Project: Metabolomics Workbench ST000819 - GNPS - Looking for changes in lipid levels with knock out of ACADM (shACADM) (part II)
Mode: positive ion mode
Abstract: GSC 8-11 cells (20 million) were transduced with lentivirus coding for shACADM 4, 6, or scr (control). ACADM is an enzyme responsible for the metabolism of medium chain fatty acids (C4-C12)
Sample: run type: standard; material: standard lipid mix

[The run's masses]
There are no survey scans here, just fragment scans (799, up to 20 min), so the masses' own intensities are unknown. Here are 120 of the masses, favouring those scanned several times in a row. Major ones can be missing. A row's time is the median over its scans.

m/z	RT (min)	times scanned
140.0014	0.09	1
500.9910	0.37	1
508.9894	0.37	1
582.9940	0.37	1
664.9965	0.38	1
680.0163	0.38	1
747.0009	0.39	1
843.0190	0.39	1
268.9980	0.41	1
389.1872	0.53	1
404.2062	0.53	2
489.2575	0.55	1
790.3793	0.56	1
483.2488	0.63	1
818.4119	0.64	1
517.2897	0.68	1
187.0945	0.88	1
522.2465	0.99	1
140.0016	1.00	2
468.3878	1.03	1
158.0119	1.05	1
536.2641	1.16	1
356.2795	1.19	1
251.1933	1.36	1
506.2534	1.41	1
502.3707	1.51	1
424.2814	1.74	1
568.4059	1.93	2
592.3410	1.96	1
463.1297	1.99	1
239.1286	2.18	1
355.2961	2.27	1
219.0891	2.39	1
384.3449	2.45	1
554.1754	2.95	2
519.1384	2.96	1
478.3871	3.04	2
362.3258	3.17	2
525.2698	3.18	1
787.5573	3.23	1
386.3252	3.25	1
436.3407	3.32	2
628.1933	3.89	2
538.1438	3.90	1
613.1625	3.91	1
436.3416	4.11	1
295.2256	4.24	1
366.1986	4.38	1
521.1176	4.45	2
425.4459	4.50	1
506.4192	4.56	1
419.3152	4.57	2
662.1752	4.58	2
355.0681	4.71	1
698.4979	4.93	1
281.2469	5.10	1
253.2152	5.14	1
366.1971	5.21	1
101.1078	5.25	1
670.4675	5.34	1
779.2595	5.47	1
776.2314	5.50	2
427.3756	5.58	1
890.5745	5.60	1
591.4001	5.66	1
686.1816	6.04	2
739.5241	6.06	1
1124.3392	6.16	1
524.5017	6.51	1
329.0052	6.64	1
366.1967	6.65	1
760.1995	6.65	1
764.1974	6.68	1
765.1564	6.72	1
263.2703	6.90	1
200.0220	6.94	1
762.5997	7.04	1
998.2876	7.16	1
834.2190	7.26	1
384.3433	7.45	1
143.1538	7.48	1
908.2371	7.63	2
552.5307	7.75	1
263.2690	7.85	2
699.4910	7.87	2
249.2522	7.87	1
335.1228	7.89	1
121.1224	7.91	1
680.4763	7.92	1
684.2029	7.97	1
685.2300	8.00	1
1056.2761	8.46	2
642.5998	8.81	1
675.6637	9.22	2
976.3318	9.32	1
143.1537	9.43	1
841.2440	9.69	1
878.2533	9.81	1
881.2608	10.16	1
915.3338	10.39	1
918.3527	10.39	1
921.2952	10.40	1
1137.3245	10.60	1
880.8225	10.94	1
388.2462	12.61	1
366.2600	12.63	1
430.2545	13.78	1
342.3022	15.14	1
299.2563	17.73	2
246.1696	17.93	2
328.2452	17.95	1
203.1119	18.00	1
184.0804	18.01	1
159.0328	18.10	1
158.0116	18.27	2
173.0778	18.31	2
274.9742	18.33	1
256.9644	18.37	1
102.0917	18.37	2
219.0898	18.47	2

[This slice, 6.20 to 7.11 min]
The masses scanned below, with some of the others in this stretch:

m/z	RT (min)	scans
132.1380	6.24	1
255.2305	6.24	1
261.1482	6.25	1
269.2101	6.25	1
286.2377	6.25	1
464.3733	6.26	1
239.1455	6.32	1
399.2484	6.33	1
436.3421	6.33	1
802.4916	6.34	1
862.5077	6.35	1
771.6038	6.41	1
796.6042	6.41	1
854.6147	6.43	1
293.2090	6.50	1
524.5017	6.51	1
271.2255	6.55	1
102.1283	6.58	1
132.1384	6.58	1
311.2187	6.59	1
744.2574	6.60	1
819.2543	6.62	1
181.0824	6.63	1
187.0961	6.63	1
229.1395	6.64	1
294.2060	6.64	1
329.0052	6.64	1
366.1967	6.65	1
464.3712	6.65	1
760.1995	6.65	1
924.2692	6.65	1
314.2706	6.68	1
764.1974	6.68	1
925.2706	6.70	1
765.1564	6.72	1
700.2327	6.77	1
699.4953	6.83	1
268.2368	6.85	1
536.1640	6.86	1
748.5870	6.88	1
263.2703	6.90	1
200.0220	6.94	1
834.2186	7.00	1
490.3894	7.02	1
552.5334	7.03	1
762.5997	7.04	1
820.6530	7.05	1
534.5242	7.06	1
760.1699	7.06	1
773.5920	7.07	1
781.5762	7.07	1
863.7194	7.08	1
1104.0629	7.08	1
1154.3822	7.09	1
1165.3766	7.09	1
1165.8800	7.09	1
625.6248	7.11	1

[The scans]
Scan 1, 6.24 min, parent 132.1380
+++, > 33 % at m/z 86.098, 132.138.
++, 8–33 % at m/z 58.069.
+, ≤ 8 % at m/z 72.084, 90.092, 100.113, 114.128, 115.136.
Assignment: Ion formula probably C7H18NO+. This spectrum alone may not be enough to confirm it.

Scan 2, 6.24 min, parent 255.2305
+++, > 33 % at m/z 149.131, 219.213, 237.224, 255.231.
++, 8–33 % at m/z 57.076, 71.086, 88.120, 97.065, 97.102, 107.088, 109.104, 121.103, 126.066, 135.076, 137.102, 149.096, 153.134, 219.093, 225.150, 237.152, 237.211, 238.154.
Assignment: Composition C16H31O2+; not identified further.

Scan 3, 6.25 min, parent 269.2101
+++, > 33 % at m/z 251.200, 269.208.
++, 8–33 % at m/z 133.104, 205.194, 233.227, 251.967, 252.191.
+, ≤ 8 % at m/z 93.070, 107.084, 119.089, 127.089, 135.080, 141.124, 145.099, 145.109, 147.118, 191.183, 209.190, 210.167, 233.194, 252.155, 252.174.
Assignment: Mass differences fit H2O to 251.200, C2H4O2 to 209.190, CH2O2 + H2O to 205.194. Candidate ion formulas, none certain: C16H29O3+, score 0.92. Top candidate: [M+H]+ of C16H28O3. Under C16H29O3+: fragment formulas: 251.200 C16H27O2+, 209.190 C14H25O+, 205.194 C15H25+, 147.118 C11H15+, 135.080 C9H11O+, 107.084 C8H11+, 93.070 C7H9+.

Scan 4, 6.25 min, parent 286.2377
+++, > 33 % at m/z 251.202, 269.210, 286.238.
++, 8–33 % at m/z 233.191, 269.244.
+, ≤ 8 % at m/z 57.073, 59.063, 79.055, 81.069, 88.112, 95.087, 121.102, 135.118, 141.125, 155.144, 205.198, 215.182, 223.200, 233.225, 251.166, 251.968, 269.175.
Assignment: Ion formula probably C16H32NO3+. (p = 0.80).
Peak assignments: 286.238 = C16H32NO3+ precursor; 269.210 = C16H29O3+ (loss of NH3); 251.202 = C16H27O2+ (loss of H2O + NH3); 233.191 = C16H25O+ (loss of 2 H2O + NH3); 155.144 = C10H19O+; 121.102 = C9H13+; 88.112 = C5H14N+; 81.069 = C6H9+

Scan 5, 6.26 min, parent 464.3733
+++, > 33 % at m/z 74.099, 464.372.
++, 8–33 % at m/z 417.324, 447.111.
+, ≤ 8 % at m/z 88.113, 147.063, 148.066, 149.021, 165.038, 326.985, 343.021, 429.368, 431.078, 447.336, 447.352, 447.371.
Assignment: Ion formula probably C28H50NO4+. A better scan would help confirm this.

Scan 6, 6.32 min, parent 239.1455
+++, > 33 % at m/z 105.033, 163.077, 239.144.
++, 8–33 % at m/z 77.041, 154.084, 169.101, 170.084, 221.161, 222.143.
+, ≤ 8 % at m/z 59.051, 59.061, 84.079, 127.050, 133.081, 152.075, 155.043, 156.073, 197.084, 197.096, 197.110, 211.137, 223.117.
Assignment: Low-mass fragments fit 84.079 C5H10N+.

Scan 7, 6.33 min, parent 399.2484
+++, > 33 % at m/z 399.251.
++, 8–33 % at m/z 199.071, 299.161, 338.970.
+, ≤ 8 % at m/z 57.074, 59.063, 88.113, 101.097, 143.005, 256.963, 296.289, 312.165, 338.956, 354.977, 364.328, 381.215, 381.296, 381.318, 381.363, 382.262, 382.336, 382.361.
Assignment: [M+H]+ of C18H39O7P, probably Tri(butoxyethyl)phosphate, CCCCOCCOP(=O)(OCCOCCCC)OCCOCCCC. (p = 0.89). Likely class: Organic phosphoric acids and derivatives. A better scan would help confirm this.
Peak assignments: 399.251 = C18H40O7P+ precursor; 299.161 = C12H28O6P+; 199.071 = C6H16O5P+; 101.097 = C6H13O+
Candidates for C18H39O7P [M+H]+, with the chance of each: Tri(butoxyethyl)phosphate, CCCCOCCOP(=O)(OCCOCCCC)OCCOCCCC (0.89); something else (0.11)

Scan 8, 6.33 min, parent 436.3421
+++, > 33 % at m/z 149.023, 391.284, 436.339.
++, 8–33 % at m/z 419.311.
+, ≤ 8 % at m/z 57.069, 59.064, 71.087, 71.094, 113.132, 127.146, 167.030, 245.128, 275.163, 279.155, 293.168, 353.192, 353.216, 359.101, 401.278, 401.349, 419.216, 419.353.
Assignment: Ion formula probably C26H46NO4+. Another ion of the same compound would help confirm this. (p = 0.86).
Peak assignments: 436.339 = C26H46NO4+ precursor; 391.284 = C24H39O4+ (loss of C2H7N); 149.023 = C8H5O3+; 113.132 = C8H17+; 71.087 = C5H11+; 57.069 = C4H9+

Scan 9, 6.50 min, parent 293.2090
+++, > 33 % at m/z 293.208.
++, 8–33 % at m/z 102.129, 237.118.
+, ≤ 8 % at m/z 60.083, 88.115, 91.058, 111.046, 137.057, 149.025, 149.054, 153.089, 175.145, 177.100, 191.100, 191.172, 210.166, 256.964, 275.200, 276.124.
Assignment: Composition C16H30NaO3+; not identified further. Another ion of the same compound would help confirm this.

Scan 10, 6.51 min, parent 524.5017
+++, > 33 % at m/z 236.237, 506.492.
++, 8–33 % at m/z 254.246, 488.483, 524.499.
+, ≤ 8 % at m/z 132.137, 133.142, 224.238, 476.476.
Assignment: Probably Cer 33:1;O2, C33H65NO3, as [M+H]+. (p = 0.80).
Peak assignments: 524.499 = C33H66NO3+ precursor; 506.492 = C33H64NO2+ (loss of H2O); 488.483 = C33H62NO+ (loss of 2 H2O); 254.246 = C16H32NO+; 236.237 = C16H30N+; 224.238 = C15H30N+

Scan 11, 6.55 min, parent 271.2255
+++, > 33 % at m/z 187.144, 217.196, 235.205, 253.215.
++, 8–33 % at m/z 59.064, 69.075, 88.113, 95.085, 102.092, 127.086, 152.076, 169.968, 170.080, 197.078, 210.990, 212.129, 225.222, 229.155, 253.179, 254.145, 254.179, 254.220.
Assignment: Mass differences fit H2O to 253.215, 2 H2O to 235.205. Low-mass fragments fit 95.085 C7H11+.

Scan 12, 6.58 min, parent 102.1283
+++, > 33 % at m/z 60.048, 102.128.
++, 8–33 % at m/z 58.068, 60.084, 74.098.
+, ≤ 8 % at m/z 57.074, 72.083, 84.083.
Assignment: Ion formula probably C6H16N+. Some main peaks are unassigned, so the spectrum may be mixed.

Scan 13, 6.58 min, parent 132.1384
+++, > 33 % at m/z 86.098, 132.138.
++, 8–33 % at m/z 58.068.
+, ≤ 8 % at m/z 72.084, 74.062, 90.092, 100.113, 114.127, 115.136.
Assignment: Ion formula probably C7H18NO+. A better scan would help confirm this.

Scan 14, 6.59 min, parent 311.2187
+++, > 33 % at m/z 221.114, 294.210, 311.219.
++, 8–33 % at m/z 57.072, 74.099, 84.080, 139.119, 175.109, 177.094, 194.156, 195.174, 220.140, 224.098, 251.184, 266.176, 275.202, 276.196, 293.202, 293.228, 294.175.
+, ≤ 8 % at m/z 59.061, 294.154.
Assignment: Low-mass fragments fit 84.080 C5H10N+, 59.061 C2H7N2+.

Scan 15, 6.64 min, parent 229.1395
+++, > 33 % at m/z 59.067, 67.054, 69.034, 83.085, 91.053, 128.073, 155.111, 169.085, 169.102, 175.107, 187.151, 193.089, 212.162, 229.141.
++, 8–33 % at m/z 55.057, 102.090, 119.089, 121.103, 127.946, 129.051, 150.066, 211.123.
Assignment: Mass differences fit 3 H2O to 175.107. Low-mass fragments fit 69.034 C4H5O+.

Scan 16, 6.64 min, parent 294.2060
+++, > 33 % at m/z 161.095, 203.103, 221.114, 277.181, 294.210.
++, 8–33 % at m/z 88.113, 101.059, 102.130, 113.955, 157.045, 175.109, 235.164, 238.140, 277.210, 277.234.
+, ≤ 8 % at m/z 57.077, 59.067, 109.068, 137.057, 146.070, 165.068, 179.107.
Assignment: Mass differences fit NH3 to 277.181. Low-mass fragments fit 88.113 C5H14N+.

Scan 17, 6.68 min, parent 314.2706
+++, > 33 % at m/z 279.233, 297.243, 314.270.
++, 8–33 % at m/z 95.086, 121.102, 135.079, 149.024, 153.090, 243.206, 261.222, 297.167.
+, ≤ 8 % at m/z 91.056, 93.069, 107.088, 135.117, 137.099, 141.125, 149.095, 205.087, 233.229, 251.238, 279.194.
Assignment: C18H36NO3+; most likely C18H32O3 as [M+NH4]+. No structure assigned. (p = 0.83).
Peak assignments: 314.270 = C18H36NO3+ precursor; 297.243 = C18H33O3+ (loss of NH3); 279.233 = C18H31O2+ (loss of H2O + NH3); 261.222 = C18H29O+ (loss of 2 H2O + NH3); 251.238 = C17H31O+ (loss of CH5NO2); 153.090 = C9H13O2+; 149.095 = C10H13O+; 135.117 = C10H15+; 135.079 = C9H11O+; 121.102 = C9H13+; 95.086 = C7H11+; 93.069 = C7H9+

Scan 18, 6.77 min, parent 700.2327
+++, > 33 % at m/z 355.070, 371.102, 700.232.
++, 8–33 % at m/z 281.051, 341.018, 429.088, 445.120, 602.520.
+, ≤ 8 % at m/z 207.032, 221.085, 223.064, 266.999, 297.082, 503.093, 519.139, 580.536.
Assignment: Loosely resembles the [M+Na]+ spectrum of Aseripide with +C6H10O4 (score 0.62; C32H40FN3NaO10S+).

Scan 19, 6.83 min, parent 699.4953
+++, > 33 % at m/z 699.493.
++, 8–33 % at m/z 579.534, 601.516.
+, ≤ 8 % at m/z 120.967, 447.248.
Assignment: C37H73NaO8P+; most likely C37H73O8P as [M+Na]+. No structure assigned. (p = 0.99). Likely class: Glycerophospholipids.
Peak assignments: 699.493 = C37H73NaO8P+ precursor; 601.516 = C37H70NaO4+ (loss of H3PO4); 579.534 = C35H72NaO4+

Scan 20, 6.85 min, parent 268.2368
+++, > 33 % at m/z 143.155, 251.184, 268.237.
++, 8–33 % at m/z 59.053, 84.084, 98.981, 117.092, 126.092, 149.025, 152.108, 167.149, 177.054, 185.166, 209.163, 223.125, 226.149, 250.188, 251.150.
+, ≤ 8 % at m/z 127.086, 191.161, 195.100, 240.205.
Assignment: Mass differences fit C3H9N to 209.163. Low-mass fragments fit 143.155 C8H19N2+.

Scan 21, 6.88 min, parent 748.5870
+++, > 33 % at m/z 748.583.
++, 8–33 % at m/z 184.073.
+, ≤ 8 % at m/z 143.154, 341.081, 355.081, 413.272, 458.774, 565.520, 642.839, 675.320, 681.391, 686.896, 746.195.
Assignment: phosphatidylcholine; PC 33:0; C41H82NO8P; [M+H]+. Sum composition; the individual chains are not resolved.
Peak assignments: 748.583 = C41H83NO8P+ precursor; 565.520 = C36H69O4+; 184.073 = C5H15NO4P+

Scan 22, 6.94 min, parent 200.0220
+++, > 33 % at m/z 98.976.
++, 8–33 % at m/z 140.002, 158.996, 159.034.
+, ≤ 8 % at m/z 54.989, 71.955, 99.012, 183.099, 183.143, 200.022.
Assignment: Reads as calcium adduct ion (CaC6H10NO4+). (p = 0.80)

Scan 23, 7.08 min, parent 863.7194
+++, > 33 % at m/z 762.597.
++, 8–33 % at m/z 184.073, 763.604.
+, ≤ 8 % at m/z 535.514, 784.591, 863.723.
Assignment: Ion formula probably C48H100N2O8P+. (p = 0.87). Likely class: Glycerophospholipids.
Peak assignments: 863.723 = C48H100N2O8P+ precursor; 762.597 = C42H85NO8P+; 184.073 = C5H15NO4P+

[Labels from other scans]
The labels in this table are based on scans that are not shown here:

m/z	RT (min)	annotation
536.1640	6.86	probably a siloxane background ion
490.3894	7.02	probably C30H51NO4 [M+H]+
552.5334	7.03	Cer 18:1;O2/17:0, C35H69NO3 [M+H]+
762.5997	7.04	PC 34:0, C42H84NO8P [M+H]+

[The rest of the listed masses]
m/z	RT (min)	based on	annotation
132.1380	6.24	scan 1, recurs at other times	tentatively C7H18NO+ (perhaps background, or a peak's tail)
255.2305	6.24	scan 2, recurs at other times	probably C16H31O2+ (perhaps background, or a peak's tail)
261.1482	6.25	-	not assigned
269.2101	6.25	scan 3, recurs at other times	not assigned (perhaps background, or a peak's tail)
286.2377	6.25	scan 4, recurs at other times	tentatively C16H32NO3+ (perhaps background, or a peak's tail)
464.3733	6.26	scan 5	tentatively C28H50NO4+
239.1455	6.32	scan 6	not assigned
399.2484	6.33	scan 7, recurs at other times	likely Tri(butoxyethyl)phosphate, C18H39O7P [M+H]+, usually a lab contaminant (perhaps background, or a peak's tail)
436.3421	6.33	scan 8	tentatively C26H46NO4+
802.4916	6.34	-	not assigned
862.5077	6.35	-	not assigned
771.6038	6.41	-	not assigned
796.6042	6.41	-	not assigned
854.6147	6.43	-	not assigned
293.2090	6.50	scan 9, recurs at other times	probably C16H30NaO3+ (perhaps background, or a peak's tail)
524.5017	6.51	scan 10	likely Cer 33:1;O2, C33H65NO3 [M+H]+
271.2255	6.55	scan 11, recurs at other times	not assigned (perhaps background, or a peak's tail)
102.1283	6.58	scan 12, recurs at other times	tentatively C6H16N+ (the spectrum may be mixed) (perhaps background, or a peak's tail)
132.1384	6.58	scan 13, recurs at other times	tentatively C7H18NO+ (perhaps background, or a peak's tail)
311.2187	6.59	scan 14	not assigned
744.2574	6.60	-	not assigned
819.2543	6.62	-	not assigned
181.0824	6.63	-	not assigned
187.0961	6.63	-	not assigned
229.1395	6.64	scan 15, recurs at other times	not assigned (perhaps background, or a peak's tail)
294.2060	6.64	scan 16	not assigned
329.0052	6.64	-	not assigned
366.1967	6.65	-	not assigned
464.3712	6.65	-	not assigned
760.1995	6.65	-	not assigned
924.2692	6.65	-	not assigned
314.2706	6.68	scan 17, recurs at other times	probably C18H32O3 [M+NH4]+ (perhaps background, or a peak's tail)
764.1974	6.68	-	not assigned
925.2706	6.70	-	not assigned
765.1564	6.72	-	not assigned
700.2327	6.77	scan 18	not assigned
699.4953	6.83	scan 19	probably C37H73O8P [M+Na]+
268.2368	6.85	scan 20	not assigned
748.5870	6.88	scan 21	PC 33:0, C41H82NO8P [M+H]+
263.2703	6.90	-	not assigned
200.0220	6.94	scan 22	probably a calcium adduct ion
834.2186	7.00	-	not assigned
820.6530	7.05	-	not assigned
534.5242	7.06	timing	probably [M+H-H2O]+ of the molecule that gives 552.5334 (Cer 18:1;O2/17:0)
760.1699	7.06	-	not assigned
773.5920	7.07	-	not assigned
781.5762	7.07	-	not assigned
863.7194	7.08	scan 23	tentatively C48H100N2O8P+
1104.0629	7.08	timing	probably [2M+H]+ of the molecule that gives 552.5334 (Cer 18:1;O2/17:0)
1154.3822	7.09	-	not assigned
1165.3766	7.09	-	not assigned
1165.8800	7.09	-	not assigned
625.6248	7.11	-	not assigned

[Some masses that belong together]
- At 7.03 min, 3 masses probably come from one molecule, Cer 18:1;O2/17:0 (C35H69NO3): 552.5334 [M+H]+, 534.5242 [M+H-H2O]+ and 1104.0629 [2M+H]+.